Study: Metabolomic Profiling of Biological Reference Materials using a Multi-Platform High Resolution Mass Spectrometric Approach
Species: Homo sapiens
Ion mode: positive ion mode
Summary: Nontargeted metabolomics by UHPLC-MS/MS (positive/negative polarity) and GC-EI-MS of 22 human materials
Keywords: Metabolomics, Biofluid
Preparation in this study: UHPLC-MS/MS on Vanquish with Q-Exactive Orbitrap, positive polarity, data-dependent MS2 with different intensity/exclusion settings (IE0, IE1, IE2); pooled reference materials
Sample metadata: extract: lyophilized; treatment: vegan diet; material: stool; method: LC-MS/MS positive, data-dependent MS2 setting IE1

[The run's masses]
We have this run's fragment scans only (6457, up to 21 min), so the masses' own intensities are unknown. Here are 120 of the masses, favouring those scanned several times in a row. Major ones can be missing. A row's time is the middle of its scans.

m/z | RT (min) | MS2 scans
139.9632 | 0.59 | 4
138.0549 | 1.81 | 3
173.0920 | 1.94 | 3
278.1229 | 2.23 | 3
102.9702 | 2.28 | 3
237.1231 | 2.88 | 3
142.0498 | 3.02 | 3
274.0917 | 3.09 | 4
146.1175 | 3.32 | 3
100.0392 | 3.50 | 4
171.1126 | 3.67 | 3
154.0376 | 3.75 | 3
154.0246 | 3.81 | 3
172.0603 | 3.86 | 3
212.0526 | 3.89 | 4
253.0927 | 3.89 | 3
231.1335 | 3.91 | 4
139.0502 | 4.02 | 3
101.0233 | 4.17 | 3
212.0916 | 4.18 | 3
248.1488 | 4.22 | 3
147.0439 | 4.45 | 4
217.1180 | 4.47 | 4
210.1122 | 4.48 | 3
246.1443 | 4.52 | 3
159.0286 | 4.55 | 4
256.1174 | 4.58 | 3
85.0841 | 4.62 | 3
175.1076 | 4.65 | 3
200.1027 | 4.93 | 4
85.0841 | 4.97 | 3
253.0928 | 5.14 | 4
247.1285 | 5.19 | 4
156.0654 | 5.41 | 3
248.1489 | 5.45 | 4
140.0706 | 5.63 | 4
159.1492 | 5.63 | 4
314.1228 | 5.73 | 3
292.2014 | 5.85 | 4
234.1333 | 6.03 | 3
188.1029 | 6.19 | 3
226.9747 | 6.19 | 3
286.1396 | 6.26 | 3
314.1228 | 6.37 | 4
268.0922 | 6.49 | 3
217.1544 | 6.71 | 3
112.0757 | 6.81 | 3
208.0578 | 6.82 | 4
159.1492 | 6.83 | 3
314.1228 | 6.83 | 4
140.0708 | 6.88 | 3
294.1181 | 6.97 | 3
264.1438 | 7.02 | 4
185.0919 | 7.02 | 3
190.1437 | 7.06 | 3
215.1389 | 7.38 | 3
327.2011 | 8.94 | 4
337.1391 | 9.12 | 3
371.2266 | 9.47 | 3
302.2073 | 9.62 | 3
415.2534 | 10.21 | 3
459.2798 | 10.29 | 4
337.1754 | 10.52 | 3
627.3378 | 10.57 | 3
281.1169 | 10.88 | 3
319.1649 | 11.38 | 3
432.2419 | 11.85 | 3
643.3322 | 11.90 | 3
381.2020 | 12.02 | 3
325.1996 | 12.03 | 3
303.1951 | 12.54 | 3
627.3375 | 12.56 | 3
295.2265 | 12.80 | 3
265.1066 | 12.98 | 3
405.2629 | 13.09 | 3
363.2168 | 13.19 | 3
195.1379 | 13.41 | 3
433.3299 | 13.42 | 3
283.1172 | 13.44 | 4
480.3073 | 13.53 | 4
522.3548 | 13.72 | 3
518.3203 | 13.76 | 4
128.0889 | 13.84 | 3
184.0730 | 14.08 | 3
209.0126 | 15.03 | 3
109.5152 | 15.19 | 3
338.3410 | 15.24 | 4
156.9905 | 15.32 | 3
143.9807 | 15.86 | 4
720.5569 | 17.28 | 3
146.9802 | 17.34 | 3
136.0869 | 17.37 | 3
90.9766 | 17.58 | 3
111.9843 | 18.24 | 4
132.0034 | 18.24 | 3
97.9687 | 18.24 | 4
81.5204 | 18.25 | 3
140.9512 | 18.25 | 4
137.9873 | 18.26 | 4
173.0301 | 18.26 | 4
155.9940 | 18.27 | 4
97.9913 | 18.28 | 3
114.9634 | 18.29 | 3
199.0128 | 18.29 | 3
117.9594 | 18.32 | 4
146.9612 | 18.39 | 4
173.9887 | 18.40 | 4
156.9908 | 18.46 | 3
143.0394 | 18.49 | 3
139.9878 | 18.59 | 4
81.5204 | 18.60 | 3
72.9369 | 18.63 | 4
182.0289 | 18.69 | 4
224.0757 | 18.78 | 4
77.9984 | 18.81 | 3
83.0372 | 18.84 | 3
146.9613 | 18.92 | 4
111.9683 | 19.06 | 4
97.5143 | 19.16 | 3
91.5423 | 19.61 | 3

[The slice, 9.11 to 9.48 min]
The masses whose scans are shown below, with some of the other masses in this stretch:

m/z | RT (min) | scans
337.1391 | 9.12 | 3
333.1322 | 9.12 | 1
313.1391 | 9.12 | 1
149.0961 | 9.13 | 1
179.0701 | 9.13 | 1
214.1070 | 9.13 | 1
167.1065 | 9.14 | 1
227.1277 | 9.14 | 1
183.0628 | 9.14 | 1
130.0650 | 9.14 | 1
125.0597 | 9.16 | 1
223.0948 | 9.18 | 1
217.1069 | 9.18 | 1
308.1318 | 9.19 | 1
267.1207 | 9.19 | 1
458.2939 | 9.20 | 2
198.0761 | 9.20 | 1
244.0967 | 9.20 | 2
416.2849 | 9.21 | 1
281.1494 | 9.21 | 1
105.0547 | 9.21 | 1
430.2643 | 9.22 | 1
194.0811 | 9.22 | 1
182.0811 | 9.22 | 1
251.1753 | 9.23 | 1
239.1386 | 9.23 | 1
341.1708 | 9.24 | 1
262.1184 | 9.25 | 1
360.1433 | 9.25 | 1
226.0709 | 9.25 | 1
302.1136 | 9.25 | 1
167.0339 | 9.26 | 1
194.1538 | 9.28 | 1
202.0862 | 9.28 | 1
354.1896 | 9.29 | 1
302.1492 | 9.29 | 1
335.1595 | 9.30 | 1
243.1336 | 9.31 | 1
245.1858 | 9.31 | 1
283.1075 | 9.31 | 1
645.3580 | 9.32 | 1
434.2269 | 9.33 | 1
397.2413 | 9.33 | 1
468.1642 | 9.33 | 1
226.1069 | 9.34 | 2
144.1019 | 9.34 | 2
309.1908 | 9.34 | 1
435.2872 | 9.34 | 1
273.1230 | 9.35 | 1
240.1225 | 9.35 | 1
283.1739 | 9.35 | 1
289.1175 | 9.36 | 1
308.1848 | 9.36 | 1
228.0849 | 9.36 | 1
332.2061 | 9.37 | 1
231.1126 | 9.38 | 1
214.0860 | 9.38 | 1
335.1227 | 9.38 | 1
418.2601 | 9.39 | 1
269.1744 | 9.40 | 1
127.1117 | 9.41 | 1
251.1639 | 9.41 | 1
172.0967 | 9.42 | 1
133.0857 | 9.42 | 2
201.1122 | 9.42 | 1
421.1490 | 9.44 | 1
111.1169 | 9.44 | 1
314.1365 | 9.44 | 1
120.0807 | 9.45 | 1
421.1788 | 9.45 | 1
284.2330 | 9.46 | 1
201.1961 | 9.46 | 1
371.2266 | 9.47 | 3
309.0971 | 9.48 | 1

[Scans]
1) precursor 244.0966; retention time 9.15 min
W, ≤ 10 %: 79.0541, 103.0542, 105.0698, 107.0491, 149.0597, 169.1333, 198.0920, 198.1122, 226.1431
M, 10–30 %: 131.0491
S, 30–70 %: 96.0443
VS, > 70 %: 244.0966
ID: Peaks explained: 131.0491 C9H7O+, 96.0443 C5H6NO+. Composition C14H14NO3+; not identified further.

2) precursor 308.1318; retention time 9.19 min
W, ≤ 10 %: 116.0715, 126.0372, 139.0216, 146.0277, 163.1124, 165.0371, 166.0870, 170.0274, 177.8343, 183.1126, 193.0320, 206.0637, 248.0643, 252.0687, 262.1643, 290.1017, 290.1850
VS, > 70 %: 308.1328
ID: Losses from the precursor: C4H8 to 252.0687.

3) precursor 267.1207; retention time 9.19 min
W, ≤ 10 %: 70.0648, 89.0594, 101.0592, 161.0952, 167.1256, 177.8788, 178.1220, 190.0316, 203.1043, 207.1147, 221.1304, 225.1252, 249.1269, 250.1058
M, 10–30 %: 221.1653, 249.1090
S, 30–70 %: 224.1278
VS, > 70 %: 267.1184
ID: Losses from the precursor: CH2O2 + H2O to 203.1043. Small ions: 101.0592 C5H9O2+, 89.0594 C4H9O2+, 70.0648 C4H8N+.

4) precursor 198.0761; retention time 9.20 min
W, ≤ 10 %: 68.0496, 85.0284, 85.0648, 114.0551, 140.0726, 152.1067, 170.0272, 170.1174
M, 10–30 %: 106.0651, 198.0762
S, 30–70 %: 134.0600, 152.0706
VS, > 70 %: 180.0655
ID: Assigned ions: 180.0655 C9H10NO3+, 152.0706 C8H10NO2+. Composition C9H12NO4+; not identified further.

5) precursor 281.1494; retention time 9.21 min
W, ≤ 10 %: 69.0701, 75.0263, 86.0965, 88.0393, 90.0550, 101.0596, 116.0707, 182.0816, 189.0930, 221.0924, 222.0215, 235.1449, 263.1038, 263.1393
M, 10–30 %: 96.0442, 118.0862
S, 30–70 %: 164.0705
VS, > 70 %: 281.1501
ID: Fragments: 235.1449 C13H19N2O2+, 164.0705 C9H10NO2+, 118.0862 C5H12NO2+, 96.0442 C5H6NO+. Likely formula C14H20N2O4 ([M+H]+, ion C14H21N2O4+). Class: Carboxylic acids and derivatives.

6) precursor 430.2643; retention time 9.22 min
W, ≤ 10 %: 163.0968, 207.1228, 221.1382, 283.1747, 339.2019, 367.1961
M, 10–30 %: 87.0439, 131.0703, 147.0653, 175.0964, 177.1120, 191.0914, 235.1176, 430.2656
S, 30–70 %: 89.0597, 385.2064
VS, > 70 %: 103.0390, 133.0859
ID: Fragments: 385.2064 C16H33O10+, 133.0859 C6H13O3+, 103.0390 C4H7O3+, 89.0597 C4H9O2+. Likely formula C18H36O10 ([M+NH4]+, ion C18H40NO10+).
Chance of each structure for C18H36O10 [M+NH4]+: CCOC(=O)COCCOCCOCCOCCOCCOCCOCCO: 0.35 | COC(=O)CCOCCOCCOCCOCCOCCOCCOCCO: 0.13 | something else: 0.52

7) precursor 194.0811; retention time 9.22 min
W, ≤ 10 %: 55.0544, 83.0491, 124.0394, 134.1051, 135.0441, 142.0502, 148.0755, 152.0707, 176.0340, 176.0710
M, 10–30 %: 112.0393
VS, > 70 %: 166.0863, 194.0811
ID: Assigned ions: 166.0863 C9H12NO2+, 152.0707 C8H10NO2+, 148.0755 C9H10NO+, 142.0502 C6H8NO3+, 112.0393 C5H6NO2+, 55.0544 C4H7+. Composition C10H12NO3+; not identified further.

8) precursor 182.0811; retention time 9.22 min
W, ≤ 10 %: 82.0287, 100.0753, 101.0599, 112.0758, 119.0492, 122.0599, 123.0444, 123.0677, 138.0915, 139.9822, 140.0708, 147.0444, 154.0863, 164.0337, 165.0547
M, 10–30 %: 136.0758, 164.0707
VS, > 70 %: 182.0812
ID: Assigned ions: 165.0547 C9H9O3+, 164.0707 C9H10NO2+, 140.0708 C7H10NO2+, 136.0758 C8H10NO+. Composition C9H12NO3+; not identified further.

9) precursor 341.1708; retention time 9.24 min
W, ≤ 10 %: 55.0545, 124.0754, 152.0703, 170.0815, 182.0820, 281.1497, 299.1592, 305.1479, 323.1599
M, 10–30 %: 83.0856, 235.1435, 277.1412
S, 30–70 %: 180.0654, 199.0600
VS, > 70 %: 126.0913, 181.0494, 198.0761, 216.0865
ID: Best ion formula, uncertain: C16H25N2O6+.

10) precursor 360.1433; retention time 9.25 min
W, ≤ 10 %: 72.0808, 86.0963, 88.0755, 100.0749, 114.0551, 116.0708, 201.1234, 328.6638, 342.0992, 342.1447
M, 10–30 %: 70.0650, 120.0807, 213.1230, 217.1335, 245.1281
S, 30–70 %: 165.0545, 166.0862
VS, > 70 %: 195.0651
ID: Fragments: 195.0651 C10H11O4+, 166.0862 C9H12NO2+, 165.0545 C9H9O3+, 120.0807 C8H10N+. Likely formula C19H21NO6 ([M+H]+, ion C19H22NO6+).

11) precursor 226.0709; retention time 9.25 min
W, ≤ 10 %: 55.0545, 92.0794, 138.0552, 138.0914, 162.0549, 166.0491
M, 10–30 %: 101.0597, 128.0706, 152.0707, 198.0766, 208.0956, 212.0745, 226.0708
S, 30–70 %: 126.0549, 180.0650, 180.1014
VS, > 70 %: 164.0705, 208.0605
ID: Assigned ions: 208.0605 C10H10NO4+, 164.0705 C9H10NO2+. Likely formula C10H11NO5 ([M+H]+, ion C10H12NO5+).

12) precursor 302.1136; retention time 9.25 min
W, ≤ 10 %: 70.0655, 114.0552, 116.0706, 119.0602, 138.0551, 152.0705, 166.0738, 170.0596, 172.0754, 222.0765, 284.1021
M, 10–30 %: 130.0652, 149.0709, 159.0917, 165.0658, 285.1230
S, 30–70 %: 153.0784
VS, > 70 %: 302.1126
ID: Peaks explained: 165.0658 C8H9N2O2+, 149.0709 C8H9N2O+. Likely formula C15H15N3O4 ([M+H]+, ion C15H16N3O4+).

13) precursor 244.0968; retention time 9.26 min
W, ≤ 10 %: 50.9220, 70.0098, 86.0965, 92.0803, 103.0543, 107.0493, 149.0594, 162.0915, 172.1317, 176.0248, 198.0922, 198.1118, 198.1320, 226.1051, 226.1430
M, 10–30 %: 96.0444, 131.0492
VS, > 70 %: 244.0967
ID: Fragment formulas: 131.0492 C9H7O+, 103.0543 C8H7+, 96.0444 C5H6NO+. Composition C14H14NO3+; not identified further.

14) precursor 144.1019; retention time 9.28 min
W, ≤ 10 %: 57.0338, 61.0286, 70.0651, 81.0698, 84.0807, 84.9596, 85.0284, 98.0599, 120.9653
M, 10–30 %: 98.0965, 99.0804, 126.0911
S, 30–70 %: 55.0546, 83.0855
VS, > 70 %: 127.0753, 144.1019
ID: Fragments: 127.0753 C7H11O2+, 83.0855 C6H11+. Composition C7H14NO2+; not identified further.

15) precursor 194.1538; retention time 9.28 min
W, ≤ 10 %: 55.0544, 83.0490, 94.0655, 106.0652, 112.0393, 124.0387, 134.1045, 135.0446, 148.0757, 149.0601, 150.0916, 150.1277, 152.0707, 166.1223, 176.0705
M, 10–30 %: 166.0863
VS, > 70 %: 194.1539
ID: Fragment formulas: 150.1277 C10H16N+, 150.0916 C9H12NO+. Best ion formula, uncertain: C12H20NO+.

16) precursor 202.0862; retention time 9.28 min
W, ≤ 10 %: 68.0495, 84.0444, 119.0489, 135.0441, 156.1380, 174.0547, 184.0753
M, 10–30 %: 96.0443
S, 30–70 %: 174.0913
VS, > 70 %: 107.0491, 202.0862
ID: Fragments: 174.0913 C11H12NO+, 174.0547 C10H8NO2+, 107.0491 C7H7O+, 96.0443 C5H6NO+. Best ion formula, uncertain: C12H12NO2+.

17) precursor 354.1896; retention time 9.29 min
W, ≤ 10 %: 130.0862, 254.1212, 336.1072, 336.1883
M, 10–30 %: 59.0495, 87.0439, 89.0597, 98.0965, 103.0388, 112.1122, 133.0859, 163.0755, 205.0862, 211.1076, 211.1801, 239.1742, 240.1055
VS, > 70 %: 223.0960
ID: Small ions: 103.0388 C4H7O3+, 98.0965 C6H12N+, 89.0597 C4H9O2+, 87.0439 C4H7O2+, 59.0495 C3H7O+.

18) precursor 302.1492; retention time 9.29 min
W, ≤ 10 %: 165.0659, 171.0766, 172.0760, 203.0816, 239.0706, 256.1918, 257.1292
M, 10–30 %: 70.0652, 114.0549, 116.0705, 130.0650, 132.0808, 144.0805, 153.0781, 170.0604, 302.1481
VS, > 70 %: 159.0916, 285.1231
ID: Tentative: trp-pro (C16H19N3O3, [M+H]+), NC(Cc1c[nH]c2ccccc12)C(=O)N1CCCC1C(=O)O, or a close isomer. (Carboxylic acids and derivatives)

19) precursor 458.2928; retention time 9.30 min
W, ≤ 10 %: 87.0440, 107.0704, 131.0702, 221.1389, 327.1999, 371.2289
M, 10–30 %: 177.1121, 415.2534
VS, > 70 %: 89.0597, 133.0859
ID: Small ions: 133.0859 C6H13O3+, 89.0597 C4H9O2+. Candidate ion formulas, none certain: C24H44NO5S+ 0.71.

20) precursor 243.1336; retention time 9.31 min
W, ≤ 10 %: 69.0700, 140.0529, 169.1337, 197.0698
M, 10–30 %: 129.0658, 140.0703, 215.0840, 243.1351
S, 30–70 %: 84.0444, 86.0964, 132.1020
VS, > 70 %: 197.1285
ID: Assigned product ions: 197.1285 C10H17N2O2+, 169.1337 C9H17N2O+, 132.1020 C6H14NO2+, 129.0658 C5H9N2O2+, 86.0964 C5H12N+, 84.0444 C4H6NO+. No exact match. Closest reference: Pyroglutamylvaline, CC(C)C(NC(=O)C1CCC(=O)N1)C(=O)O ([M+H]+ 229.1183), shifted by +14.0157 (+CH2). (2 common, 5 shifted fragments) That gives C11H18N2O4 ([M+H]+). Reads as one more CH2 (methylated form or homolog). The formula is firmer than the structure.

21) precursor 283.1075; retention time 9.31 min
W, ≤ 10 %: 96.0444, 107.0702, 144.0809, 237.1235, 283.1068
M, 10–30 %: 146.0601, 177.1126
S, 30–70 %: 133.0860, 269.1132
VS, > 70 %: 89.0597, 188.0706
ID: Best ion formula, uncertain: C16H15N2O3+. This spectrum alone may not be enough to confirm it.
Chance of each structure for C16H14N2O3 [M+H]+: CC(O)=C1C(=O)C2Cc3c([nH]c4ccccc34)CN2C1=O: 0.10 | something else: 0.90

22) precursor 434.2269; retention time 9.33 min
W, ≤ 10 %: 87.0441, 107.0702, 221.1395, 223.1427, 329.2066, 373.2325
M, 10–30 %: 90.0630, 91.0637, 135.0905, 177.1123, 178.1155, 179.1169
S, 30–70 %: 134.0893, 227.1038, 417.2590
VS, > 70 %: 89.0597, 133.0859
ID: Small ions: 133.0859 C6H13O3+, 89.0597 C4H9O2+.

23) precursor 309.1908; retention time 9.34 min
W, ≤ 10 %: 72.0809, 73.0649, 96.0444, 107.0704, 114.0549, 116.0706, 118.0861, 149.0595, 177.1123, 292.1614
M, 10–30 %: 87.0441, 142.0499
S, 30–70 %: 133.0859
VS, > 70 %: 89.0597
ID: Peaks explained: 177.1123 C8H17O4+, 133.0859 C6H13O3+, 89.0597 C4H9O2+, 87.0441 C4H7O2+. Likely formula C14H28O7 ([M+H]+, ion C14H29O7+).
Chance of each structure: 21-Crown-7, C1COCCOCCOCCOCCOCCOCCO1 as [M+H]+: 0.41 | heptaethylene glycol, OCCOCCOCCOCCOCCOCCOCCO as [M+H-H2O]+: 0.40 | something else: 0.19

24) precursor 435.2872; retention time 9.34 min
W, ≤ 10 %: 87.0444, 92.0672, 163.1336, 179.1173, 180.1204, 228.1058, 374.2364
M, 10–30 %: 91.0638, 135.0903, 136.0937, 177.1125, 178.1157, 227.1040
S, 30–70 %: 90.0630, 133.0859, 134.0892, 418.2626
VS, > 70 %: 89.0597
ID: Small ions: 133.0859 C6H13O3+, 89.0597 C4H9O2+, 87.0444 C4H7O2+.

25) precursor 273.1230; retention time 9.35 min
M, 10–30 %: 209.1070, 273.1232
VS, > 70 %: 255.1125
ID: Fragment formulas: 255.1125 C15H15N2O2+, 209.1070 C14H13N2+. Likely formula C15H16N2O3 ([M+H]+, ion C15H17N2O3+).
Chance of each structure for C15H16N2O3 [M+H]+: 2-morpholin-4-yl-5-pyrrol-1-ylbenzoic acid, O=C(O)c1cc(-n2cccc2)ccc1N1CCOCC1: 0.48 | something else: 0.52

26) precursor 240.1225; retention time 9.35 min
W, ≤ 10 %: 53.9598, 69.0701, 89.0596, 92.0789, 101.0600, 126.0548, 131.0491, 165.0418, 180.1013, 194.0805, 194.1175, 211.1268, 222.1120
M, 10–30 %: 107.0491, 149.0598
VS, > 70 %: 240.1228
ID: Peaks explained: 222.1120 C12H16NO3+, 194.1175 C11H16NO2+, 194.0805 C10H12NO3+, 149.0598 C9H9O2+, 126.0548 C6H8NO2+, 107.0491 C7H7O+. Likely formula C12H17NO4 ([M+H]+, ion C12H18NO4+). Class: Carboxylic acids and derivatives.

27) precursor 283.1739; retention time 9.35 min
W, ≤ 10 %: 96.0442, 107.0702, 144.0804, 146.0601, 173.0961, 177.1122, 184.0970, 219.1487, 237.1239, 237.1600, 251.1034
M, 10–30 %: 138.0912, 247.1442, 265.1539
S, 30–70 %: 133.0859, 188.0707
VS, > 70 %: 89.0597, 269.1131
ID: Small ions: 133.0859 C6H13O3+, 89.0597 C4H9O2+.

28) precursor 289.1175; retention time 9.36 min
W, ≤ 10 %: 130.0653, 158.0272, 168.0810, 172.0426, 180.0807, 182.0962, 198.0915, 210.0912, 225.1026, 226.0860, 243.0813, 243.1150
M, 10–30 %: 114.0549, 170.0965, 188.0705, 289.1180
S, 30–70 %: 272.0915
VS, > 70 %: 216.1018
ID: Fragment formulas: 272.0915 C15H14NO4+, 216.1018 C13H14NO2+. Composition C15H17N2O4+; not identified further.

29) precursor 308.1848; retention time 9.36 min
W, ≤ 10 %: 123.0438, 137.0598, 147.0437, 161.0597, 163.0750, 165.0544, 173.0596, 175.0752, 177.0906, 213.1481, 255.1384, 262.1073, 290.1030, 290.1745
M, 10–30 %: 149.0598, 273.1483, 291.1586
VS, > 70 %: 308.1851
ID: Assigned product ions: 291.1586 C17H23O4+, 149.0598 C9H9O2+. Composition C17H26NO4+; not identified further.

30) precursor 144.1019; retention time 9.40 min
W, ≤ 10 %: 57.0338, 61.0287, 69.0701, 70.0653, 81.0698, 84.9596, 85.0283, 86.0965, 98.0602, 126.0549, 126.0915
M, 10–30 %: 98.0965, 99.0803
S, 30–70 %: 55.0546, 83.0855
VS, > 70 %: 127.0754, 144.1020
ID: Assigned ions: 127.0754 C7H11O2+, 98.0965 C6H12N+, 83.0855 C6H11+, 55.0546 C4H7+. Composition C7H14NO2+; not identified further.

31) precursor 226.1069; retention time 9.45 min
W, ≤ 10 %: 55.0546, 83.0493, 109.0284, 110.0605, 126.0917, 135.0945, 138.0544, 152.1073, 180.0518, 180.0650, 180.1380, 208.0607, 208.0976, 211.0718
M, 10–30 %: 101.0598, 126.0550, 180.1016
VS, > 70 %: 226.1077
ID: Fragment formulas: 180.1016 C10H14NO2+, 126.0550 C6H8NO2+, 101.0598 C5H9O2+. Likely formula C11H15NO4 ([M+H]+, ion C11H16NO4+).
Chance of each structure for C11H15NO4 [M+H]+: 5-(3-hydroxy-2-methyl-4-oxo-1-pyridinyl)pentanoic acid, Cc1c(O)c(=O)ccn1CCCCC(=O)O: 0.04 | Cc1cc(O)cc(=O)n1CCCCC(=O)O (in silico): 0.04 | 4-(3,4-dimethyl-2,5-dioxopyrrol-1-yl)pentanoic acid, CC1=C(C)C(=O)N(C(C)CCC(=O)O)C1=O: 0.03 | something else: 0.89

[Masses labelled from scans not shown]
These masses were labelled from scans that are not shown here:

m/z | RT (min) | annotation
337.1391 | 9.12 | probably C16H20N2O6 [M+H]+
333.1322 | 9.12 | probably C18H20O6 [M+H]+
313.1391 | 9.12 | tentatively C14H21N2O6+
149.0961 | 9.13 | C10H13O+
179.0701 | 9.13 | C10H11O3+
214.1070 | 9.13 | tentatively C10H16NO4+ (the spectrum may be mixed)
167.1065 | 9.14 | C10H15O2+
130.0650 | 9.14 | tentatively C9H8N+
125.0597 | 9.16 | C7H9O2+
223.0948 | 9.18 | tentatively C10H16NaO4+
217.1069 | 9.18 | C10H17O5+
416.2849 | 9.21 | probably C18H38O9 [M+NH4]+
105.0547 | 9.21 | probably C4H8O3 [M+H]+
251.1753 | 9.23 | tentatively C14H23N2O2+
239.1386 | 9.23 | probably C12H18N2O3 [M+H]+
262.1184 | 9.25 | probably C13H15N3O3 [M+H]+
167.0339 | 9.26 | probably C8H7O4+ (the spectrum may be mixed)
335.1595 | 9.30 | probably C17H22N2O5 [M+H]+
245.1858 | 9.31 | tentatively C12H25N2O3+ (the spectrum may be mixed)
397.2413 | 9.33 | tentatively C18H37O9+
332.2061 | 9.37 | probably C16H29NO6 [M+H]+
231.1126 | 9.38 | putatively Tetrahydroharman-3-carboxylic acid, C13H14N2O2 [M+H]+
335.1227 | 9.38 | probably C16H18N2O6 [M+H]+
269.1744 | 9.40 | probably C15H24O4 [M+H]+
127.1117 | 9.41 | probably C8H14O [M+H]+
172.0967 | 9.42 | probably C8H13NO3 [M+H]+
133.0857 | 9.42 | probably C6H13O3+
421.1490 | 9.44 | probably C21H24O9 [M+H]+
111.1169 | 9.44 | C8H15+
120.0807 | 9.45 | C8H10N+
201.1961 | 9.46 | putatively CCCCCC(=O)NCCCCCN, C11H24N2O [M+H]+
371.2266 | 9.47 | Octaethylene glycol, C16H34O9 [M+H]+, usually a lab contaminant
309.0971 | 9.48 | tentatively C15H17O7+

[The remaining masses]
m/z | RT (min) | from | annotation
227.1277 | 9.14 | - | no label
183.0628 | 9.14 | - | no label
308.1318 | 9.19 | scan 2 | no label
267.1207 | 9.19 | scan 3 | no label
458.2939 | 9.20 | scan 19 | no label
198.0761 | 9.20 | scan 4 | C9H12NO4+
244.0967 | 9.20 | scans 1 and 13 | C14H14NO3+
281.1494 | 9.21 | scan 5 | probably C14H20N2O4 [M+H]+
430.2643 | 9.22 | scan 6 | probably C18H36O10 [M+NH4]+
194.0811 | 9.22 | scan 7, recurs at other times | C10H12NO3+ (perhaps background, or a peak's tail)
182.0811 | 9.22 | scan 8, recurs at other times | C9H12NO3+ (perhaps background, or a peak's tail)
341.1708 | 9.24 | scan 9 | tentatively C16H25N2O6+
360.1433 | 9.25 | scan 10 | probably C19H21NO6 [M+H]+
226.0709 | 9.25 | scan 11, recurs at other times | probably C10H11NO5 [M+H]+ (perhaps background, or a peak's tail)
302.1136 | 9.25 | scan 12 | probably C15H15N3O4 [M+H]+
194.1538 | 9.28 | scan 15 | tentatively C12H20NO+
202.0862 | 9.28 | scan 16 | tentatively C12H12NO2+
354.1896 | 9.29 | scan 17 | no label
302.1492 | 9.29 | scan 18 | tentatively trp-pro or an isomer, C16H19N3O3 [M+H]+
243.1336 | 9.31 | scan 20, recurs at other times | probably C11H18N2O4 [M+H]+ (perhaps background, or a peak's tail)
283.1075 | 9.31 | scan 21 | tentatively C16H15N2O3+
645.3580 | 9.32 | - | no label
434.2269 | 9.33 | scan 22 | no label
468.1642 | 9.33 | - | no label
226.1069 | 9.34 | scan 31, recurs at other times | probably C11H15NO4 [M+H]+ (perhaps background, or a peak's tail)
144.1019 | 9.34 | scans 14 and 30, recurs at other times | C7H14NO2+ (perhaps background, or a peak's tail)
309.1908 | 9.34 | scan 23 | probably C14H28O7 [M+H]+
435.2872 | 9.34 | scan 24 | no label
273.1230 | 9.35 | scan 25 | probably C15H16N2O3 [M+H]+
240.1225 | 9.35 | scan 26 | probably C12H17NO4 [M+H]+
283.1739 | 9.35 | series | likely a PEG-type polymer or detergent, one of a series with steps of C2H4O
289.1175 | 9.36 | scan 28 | C15H17N2O4+
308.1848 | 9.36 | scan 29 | C17H26NO4+
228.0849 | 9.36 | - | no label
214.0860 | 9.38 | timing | probably [M+H-NH3]+ of the molecule that gives 231.1126 (putatively Tetrahydroharman-3-carboxylic acid)
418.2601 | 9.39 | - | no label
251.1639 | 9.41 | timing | probably [M+H-H2O]+ of the molecule that gives 269.1744 (C15H24O4)
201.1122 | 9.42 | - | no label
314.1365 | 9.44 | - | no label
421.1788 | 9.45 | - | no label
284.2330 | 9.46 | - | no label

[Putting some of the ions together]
- At 9.38 min, 2 masses probably come from one molecule, putatively Tetrahydroharman-3-carboxylic acid (C13H14N2O2): 231.1126 [M+H]+ and 214.0860 [M+H-NH3]+.
- At 9.40 min, 2 masses probably come from one molecule, C15H24O4: 269.1744 [M+H]+ and 251.1639 [M+H-H2O]+.